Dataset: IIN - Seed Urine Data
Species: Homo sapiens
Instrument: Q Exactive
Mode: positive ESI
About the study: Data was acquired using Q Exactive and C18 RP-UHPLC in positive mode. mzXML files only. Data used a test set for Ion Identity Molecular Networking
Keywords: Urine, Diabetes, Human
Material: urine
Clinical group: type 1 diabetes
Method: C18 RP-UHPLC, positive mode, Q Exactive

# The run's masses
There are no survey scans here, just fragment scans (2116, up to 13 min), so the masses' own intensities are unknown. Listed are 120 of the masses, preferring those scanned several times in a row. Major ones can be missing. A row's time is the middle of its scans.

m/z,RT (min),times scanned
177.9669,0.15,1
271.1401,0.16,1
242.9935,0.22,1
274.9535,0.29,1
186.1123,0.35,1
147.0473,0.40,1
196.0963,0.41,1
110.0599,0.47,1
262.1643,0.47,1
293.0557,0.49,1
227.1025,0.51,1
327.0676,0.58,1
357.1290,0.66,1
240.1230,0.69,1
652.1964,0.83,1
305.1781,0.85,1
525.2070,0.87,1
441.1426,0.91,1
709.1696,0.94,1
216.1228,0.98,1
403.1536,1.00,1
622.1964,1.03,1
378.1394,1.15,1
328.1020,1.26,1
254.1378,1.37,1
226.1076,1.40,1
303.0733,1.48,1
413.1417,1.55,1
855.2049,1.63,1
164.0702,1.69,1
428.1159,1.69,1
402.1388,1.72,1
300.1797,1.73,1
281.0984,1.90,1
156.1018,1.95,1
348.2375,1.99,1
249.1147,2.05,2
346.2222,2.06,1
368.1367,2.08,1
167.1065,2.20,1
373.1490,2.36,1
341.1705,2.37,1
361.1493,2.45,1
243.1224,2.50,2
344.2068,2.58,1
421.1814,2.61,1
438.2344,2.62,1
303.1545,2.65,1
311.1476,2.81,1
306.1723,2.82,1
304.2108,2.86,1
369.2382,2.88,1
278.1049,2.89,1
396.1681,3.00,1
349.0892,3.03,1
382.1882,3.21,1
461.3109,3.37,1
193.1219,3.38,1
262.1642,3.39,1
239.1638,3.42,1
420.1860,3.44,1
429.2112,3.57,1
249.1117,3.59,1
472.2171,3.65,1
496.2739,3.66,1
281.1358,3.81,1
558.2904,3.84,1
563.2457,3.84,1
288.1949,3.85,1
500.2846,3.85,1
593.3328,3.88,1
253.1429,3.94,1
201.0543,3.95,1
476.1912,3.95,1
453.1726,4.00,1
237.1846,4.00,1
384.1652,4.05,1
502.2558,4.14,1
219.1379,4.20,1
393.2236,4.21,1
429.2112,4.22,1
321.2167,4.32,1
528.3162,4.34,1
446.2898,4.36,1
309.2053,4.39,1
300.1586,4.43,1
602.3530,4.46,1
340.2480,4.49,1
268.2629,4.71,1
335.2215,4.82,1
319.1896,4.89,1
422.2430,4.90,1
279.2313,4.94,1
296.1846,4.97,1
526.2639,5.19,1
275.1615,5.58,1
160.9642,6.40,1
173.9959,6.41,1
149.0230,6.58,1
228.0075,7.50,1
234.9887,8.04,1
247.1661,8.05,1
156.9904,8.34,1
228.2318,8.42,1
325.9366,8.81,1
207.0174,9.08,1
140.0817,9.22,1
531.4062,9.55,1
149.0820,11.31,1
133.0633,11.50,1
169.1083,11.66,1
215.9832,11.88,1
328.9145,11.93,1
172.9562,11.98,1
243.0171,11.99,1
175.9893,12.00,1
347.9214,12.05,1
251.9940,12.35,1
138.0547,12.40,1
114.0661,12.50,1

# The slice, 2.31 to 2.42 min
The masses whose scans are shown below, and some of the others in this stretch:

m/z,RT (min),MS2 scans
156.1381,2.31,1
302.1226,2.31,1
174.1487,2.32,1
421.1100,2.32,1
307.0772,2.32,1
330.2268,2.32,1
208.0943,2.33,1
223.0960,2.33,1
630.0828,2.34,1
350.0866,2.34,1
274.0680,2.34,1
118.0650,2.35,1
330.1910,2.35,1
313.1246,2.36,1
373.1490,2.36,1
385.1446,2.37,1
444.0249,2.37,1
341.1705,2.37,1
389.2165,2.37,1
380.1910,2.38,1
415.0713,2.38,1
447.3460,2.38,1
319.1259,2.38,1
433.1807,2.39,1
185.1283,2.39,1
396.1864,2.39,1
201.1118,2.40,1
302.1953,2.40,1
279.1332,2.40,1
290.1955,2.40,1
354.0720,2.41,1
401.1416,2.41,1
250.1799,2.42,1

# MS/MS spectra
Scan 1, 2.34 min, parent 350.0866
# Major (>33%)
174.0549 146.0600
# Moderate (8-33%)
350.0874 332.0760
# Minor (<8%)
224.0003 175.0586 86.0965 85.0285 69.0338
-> Likely formula C16H15NO8 ([M+H]+, ion C16H16NO8+). Estimated probability 0.97.
Peak assignments:
  69.0338 C4H5O+
  85.0285 C4H5O2+
  146.0600 C9H8NO+
  174.0549 C10H8NO2+
  332.0760 C16H14NO7+ (H2O lost)
  350.0874 C16H16NO8+ (precursor)

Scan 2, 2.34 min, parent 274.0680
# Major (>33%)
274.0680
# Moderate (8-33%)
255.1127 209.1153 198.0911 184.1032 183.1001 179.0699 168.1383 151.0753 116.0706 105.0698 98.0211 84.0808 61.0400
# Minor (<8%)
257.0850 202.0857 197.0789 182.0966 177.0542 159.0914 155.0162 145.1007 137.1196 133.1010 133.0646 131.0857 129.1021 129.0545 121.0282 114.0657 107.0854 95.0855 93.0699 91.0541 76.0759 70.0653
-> Tentative composition C12H13NNaO5+. Estimated probability 0.57.
Candidates for C12H13NO5 [M+Na]+, with the chance of each:
  0.22 2-(phenylcarbonylamino)pentanedioic acid, O=C(O)CCC(NC(=O)c1ccccc1)C(=O)O
  0.78 something else
Peak assignments:
  70.0653 C4H8N+
  84.0808 C5H10N+
  91.0541 C7H7+
  93.0699 C7H9+
  95.0855 C7H11+
  98.0211 C2H5NNaO2+
  105.0698 C8H9+
  107.0854 C8H11+
  116.0706 C5H10NO2+
  121.0282 C7H5O2+
  129.0545 C6H9O3+
  131.0857 C10H11+
  133.0646 C9H9O+
  133.1010 C10H13+
  151.0753 C9H11O2+
  177.0542 C10H9O3+ (C2H4NNaO2 lost)
  179.0699 C10H11O3+ (C2H2NNaO2 lost)
  274.0680 C12H13NNaO5+ (precursor)

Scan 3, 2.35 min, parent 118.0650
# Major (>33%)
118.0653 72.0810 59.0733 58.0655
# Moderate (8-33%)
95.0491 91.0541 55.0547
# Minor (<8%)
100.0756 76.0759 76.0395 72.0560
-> Ion formula C8H8N+; adduct and structure open.

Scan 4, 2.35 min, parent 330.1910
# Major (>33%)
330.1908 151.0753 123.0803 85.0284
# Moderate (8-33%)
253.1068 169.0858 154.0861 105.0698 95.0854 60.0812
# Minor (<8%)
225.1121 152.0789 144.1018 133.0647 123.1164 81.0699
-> Fragments are those of a acylcarnitine. Mass fits CAR 9:2;O2, C16H27NO6, as [M+H]+.
Peak assignments:
  60.0812 C3H10N+
  81.0699 C6H9+
  85.0284 C4H5O2+
  95.0854 C7H11+
  105.0698 C8H9+
  123.0803 C8H11O+
  133.0647 C9H9O+
  144.1018 C7H14NO2+
  151.0753 C9H11O2+
  154.0861 C8H12NO2+
  169.0858 C9H13O3+
  225.1121 C12H17O4+
  253.1068 C13H17O5+
  330.1908 C16H28NO6+ (precursor)

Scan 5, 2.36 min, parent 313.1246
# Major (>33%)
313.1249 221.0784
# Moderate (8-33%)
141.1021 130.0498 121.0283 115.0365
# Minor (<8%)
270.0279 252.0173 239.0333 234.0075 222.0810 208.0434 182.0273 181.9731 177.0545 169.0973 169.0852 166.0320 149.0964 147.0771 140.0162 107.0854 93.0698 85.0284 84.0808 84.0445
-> Small ions: 149.0964 C10H13O+, 130.0498 C5H8NO3+, 85.0284 C4H5O2+.

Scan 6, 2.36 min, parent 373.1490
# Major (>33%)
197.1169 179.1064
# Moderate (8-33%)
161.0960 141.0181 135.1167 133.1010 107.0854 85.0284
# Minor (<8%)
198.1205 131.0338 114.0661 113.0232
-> Likely formula C17H24O9 ([M+H]+, ion C17H25O9+). Estimated probability 0.99.
Candidates for C17H24O9 [M+H]+, with the chance of each:
  0.18 CC1(C)CC(OC2OC(C(=O)O)C(O)C(O)C2O)CC2(C)OC(=O)C=C12 (in silico)
  0.82 something else
Peak assignments:
  85.0284 C4H5O2+
  107.0854 C8H11+
  133.1010 C10H13+
  135.1167 C10H15+
  141.0181 C6H5O4+
  161.0960 C11H13O+
  179.1064 C11H15O2+
  197.1169 C11H17O3+

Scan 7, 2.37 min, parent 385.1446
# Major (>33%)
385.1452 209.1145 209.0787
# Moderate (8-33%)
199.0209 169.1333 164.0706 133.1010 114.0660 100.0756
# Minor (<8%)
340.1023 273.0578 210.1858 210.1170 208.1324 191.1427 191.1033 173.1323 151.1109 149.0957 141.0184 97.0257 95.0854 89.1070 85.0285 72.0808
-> Likely formula C16H26O9 ([M+Na]+, ion C16H26NaO9+). Estimated probability 0.89.
Peak assignments:
  85.0285 C4H5O2+
  95.0854 C7H11+
  97.0257 C3H6NaO2+
  133.1010 C10H13+
  141.0184 C6H5O4+
  173.1323 C13H17+
  191.1033 C10H16NaO2+
  191.1427 C13H19O+
  199.0209 C6H8NaO6+
  209.0787 C9H14NaO4+
  209.1145 C10H18NaO3+
  273.0578 C9H14NaO8+
  385.1452 C16H26NaO9+ (precursor)

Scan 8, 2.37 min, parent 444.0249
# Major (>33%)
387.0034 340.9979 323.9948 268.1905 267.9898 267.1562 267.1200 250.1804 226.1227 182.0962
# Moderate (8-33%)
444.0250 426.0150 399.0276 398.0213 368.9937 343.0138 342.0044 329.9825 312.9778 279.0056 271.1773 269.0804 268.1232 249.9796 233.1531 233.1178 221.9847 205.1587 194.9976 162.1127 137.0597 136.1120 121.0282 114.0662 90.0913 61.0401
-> Losses from the precursor: H2O to 426.0150, CH2O2 to 398.0213, C2H5NO2 to 368.9937. Small ions: 162.1127 C7H16NO3+, 136.1120 C9H14N+, 90.0913 C4H12NO+. Candidate ion formulas, none certain: C18H16Cl2NO8+ 0.12.

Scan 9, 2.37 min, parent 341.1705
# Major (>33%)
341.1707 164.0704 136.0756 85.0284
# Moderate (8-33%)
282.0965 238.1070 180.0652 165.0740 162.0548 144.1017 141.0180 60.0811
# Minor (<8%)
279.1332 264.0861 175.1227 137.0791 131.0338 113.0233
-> Tentative composition C16H25N2O6+. Estimated probability 0.66.
Peak assignments:
  60.0811 C3H10N+
  85.0284 C4H5O2+
  136.0756 C8H10NO+
  141.0180 C6H5O4+
  144.1017 C7H14NO2+
  162.0548 C9H8NO2+
  164.0704 C9H10NO2+
  180.0652 C9H10NO3+
  238.1070 C12H16NO4+
  264.0861 C13H14NO5+
  279.1332 C14H19N2O4+ (C2H6O2 lost)
  282.0965 C13H16NO6+ (C3H9N lost)
  341.1707 C16H25N2O6+ (precursor)

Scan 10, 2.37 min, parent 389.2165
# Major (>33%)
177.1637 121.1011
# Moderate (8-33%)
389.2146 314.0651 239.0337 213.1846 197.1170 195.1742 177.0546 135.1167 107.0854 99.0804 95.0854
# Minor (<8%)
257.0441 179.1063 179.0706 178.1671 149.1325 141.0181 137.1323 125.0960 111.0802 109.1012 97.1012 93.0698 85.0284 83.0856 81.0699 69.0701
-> Likely formula C19H32O8 ([M+H]+, ion C19H33O8+). Estimated probability 0.89.
Peak assignments:
  69.0701 C5H9+
  81.0699 C6H9+
  83.0856 C6H11+
  93.0698 C7H9+
  95.0854 C7H11+
  99.0804 C6H11O+
  107.0854 C8H11+
  109.1012 C8H13+
  121.1011 C9H13+
  125.0960 C8H13O+
  135.1167 C10H15+
  137.1323 C10H17+
  141.0181 C6H5O4+
  149.1325 C11H17+
  177.0546 C10H9O3+
  177.1637 C13H21+
  179.1063 C11H15O2+
  195.1742 C13H23O+
  197.1170 C11H17O3+
  213.1846 C13H25O2+
  389.2146 C19H33O8+ (precursor)

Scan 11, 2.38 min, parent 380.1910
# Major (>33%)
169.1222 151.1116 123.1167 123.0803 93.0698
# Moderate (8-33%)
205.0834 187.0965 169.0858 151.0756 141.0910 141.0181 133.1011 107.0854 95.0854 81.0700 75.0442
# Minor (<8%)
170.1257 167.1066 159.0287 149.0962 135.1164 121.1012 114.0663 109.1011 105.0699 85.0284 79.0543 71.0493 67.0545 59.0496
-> Likely formula C16H26O9 ([M+NH4]+, ion C16H30NO9+). Estimated probability 0.96.
Peak assignments:
  59.0496 C3H7O+
  75.0442 C3H7O2+
  79.0543 C6H7+
  81.0700 C6H9+
  85.0284 C4H5O2+
  93.0698 C7H9+
  95.0854 C7H11+
  105.0699 C8H9+
  107.0854 C8H11+
  109.1011 C8H13+
  121.1012 C9H13+
  123.0803 C8H11O+
  123.1167 C9H15+
  133.1011 C10H13+
  135.1164 C10H15+
  141.0181 C6H5O4+
  141.0910 C8H13O2+
  149.0962 C10H13O+
  151.0756 C9H11O2+
  151.1116 C10H15O+
  159.0287 C6H7O5+
  167.1066 C10H15O2+
  169.0858 C9H13O3+
  169.1222 C10H17O2+
  187.0965 C9H15O4+

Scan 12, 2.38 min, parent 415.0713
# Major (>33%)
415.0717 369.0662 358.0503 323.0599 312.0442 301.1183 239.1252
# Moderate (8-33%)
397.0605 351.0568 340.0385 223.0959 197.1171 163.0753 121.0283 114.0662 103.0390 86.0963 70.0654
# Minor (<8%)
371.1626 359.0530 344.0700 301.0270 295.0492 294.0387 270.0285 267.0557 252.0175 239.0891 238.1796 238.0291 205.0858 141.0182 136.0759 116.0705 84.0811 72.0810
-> Losses from the precursor: H2O to 397.0605, CH2O2 to 369.0662, CH2O2 + H2O to 351.0568, C2H5NO2 to 340.0385. Small ions: 136.0759 C8H10NO+, 116.0705 C5H10NO2+, 103.0390 C4H7O3+, 86.0963 C5H12N+, 84.0811 C5H10N+, 70.0654 C4H8N+.

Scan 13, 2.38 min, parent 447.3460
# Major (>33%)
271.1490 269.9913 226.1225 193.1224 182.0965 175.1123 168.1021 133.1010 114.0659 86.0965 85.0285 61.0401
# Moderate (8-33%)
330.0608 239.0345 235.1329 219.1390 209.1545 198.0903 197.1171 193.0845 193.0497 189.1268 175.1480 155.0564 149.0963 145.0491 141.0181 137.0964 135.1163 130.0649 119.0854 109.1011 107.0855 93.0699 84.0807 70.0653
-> Small ions: 149.0963 C10H13O+, 137.0964 C9H13O+, 135.1163 C10H15+, 133.1010 C10H13+, 130.0649 C9H8N+, 119.0854 C9H11+, 114.0659 C4H8N3O+, 109.1011 C8H13+, 107.0855 C8H11+, 93.0699 C7H9+, 86.0965 C5H12N+, 85.0285 C4H5O2+, 84.0807 C5H10N+, 70.0653 C4H8N+.

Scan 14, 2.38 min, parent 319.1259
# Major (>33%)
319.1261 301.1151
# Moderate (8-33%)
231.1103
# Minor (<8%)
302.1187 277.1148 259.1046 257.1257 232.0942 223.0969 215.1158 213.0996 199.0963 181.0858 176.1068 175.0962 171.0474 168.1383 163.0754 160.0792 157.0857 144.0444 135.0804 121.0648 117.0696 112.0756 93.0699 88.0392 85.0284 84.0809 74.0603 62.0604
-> Likely formula C14H20N2O5 ([M+Na]+, ion C14H20N2NaO5+). Estimated probability 0.82.
Candidates for C14H20N2O5 [M+Na]+, with the chance of each:
  0.13 CC(=O)NC(CCCCn1c(C=O)ccc1CO)C(=O)O (in silico)
  0.10 CC=CC1CC(C(=O)O)N2C(=O)CC(O)C(NC(C)=O)C12
  0.77 something else
Peak assignments:
  74.0603 C3H8NO+
  84.0809 C5H10N+
  85.0284 C4H5O2+
  117.0696 C9H9+
  135.0804 C9H11O+
  144.0444 C9H6NO+
  163.0754 C10H11O2+
  175.0962 C8H15O4+
  176.1068 C11H14NO+
  181.0858 C10H13O3+
  213.0996 C11H14N2NaO+
  215.1158 C11H16N2NaO+
  231.1103 C11H16N2NaO2+ (C3H4O3 lost)
  232.0942 C11H15NNaO3+ (C3H5NO2 lost)
  257.1257 C13H18N2NaO2+ (CH2O3 lost)
  277.1148 C12H18N2NaO4+ (C2H2O lost)
  301.1151 C14H18N2NaO4+ (H2O lost)
  319.1261 C14H20N2NaO5+ (precursor)

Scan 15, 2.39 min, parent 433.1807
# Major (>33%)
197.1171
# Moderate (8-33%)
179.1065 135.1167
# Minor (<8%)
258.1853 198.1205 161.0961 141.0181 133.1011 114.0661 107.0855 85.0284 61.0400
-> Elutes with scan 10, and together they fit one molecule, C19H32O8, as [M+H]+ there and [M+2Na-H]+ here. Going by this scan only: Tentative composition C18H29N2O10+. This scan alone may not settle the call. Estimated probability 0.62.
Peak assignments:
  135.1167 C10H15+
  141.0181 C6H5O4+
  161.0961 C11H13O+
  179.1065 C11H15O2+
  197.1171 C11H17O3+

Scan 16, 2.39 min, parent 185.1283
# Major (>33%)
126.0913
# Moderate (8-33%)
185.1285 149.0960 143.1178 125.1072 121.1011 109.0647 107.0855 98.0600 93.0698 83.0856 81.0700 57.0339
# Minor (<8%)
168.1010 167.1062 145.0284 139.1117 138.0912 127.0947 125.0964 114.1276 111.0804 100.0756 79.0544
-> Likely formula C9H16N2O2 ([M+H]+, ion C9H17N2O2+). Estimated probability 0.79.
Candidates for C9H16N2O2 [M+H]+, with the chance of each:
  0.41 N-[3-(2-oxopyrrolidin-1-yl)propyl]acetamide, CC(=O)NCCCN1CCCC1=O
  0.59 something else
Peak assignments:
  57.0339 C3H5O+
  81.0700 C6H9+
  83.0856 C6H11+
  93.0698 C7H9+ (C2H8N2O2 lost)
  98.0600 C5H8NO+ (C4H9NO lost)
  100.0756 C5H10NO+ (C4H7NO lost)
  107.0855 C8H11+ (CH6N2O2 lost)
  109.0647 C7H9O+ (C2H8N2O lost)
  111.0804 C7H11O+ (C2H6N2O lost)
  125.1072 C7H13N2+ (C2H4O2 lost)
  126.0913 C7H12NO+ (C2H5NO lost)
  143.1178 C7H15N2O+ (C2H2O lost)
  185.1285 C9H17N2O2+ (precursor)

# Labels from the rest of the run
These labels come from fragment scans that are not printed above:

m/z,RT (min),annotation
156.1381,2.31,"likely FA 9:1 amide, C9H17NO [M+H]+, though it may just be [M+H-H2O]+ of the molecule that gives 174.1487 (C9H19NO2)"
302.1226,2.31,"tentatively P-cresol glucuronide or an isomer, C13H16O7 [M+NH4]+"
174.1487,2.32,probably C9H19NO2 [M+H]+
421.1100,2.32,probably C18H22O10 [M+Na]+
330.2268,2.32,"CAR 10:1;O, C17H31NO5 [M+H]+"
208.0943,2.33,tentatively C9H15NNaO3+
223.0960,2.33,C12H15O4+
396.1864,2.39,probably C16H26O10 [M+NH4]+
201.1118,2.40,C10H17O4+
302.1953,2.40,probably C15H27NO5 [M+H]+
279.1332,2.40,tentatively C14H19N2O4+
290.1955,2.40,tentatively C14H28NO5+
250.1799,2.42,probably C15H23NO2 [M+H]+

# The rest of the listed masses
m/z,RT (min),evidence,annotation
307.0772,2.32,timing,probably [M+Na]+ of the molecule that gives 302.1226 (tentatively P-cresol glucuronide or an isomer)
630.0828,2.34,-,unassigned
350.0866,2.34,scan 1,probably C16H15NO8 [M+H]+
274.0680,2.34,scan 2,tentatively C12H13NNaO5+
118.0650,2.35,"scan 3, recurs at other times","probably C8H8N+ (perhaps background, or a peak's tail)"
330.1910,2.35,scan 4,"CAR 9:2;O2, C16H27NO6 [M+H]+"
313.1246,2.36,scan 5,unassigned
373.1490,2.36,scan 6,probably C17H24O9 [M+H]+
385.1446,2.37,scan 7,probably C16H26O9 [M+Na]+
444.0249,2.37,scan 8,unassigned
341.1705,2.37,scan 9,tentatively C16H25N2O6+
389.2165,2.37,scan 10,probably C19H32O8 [M+H]+
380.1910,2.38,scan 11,probably C16H26O9 [M+NH4]+
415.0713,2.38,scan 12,unassigned
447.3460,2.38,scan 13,unassigned
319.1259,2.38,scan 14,probably C14H20N2O5 [M+Na]+
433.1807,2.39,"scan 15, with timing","tentatively C18H29N2O10+, though it may just be [M+2Na-H]+ of the molecule that gives 389.2165 (C19H32O8)"
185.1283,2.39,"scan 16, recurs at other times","probably C9H16N2O2 [M+H]+ (perhaps background, or a peak's tail)"
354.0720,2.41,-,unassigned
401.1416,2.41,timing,probably [M+Na]+ of the molecule that gives 396.1864 (C16H26O10)

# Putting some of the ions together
- At 2.31 min, 2 masses probably come from one molecule, tentatively P-cresol glucuronide or an isomer (C13H16O7): 302.1226 [M+NH4]+ and 307.0772 [M+Na]+.
- At 2.39 min, 2 masses probably come from one molecule, C16H26O10: 396.1864 [M+NH4]+ and 401.1416 [M+Na]+.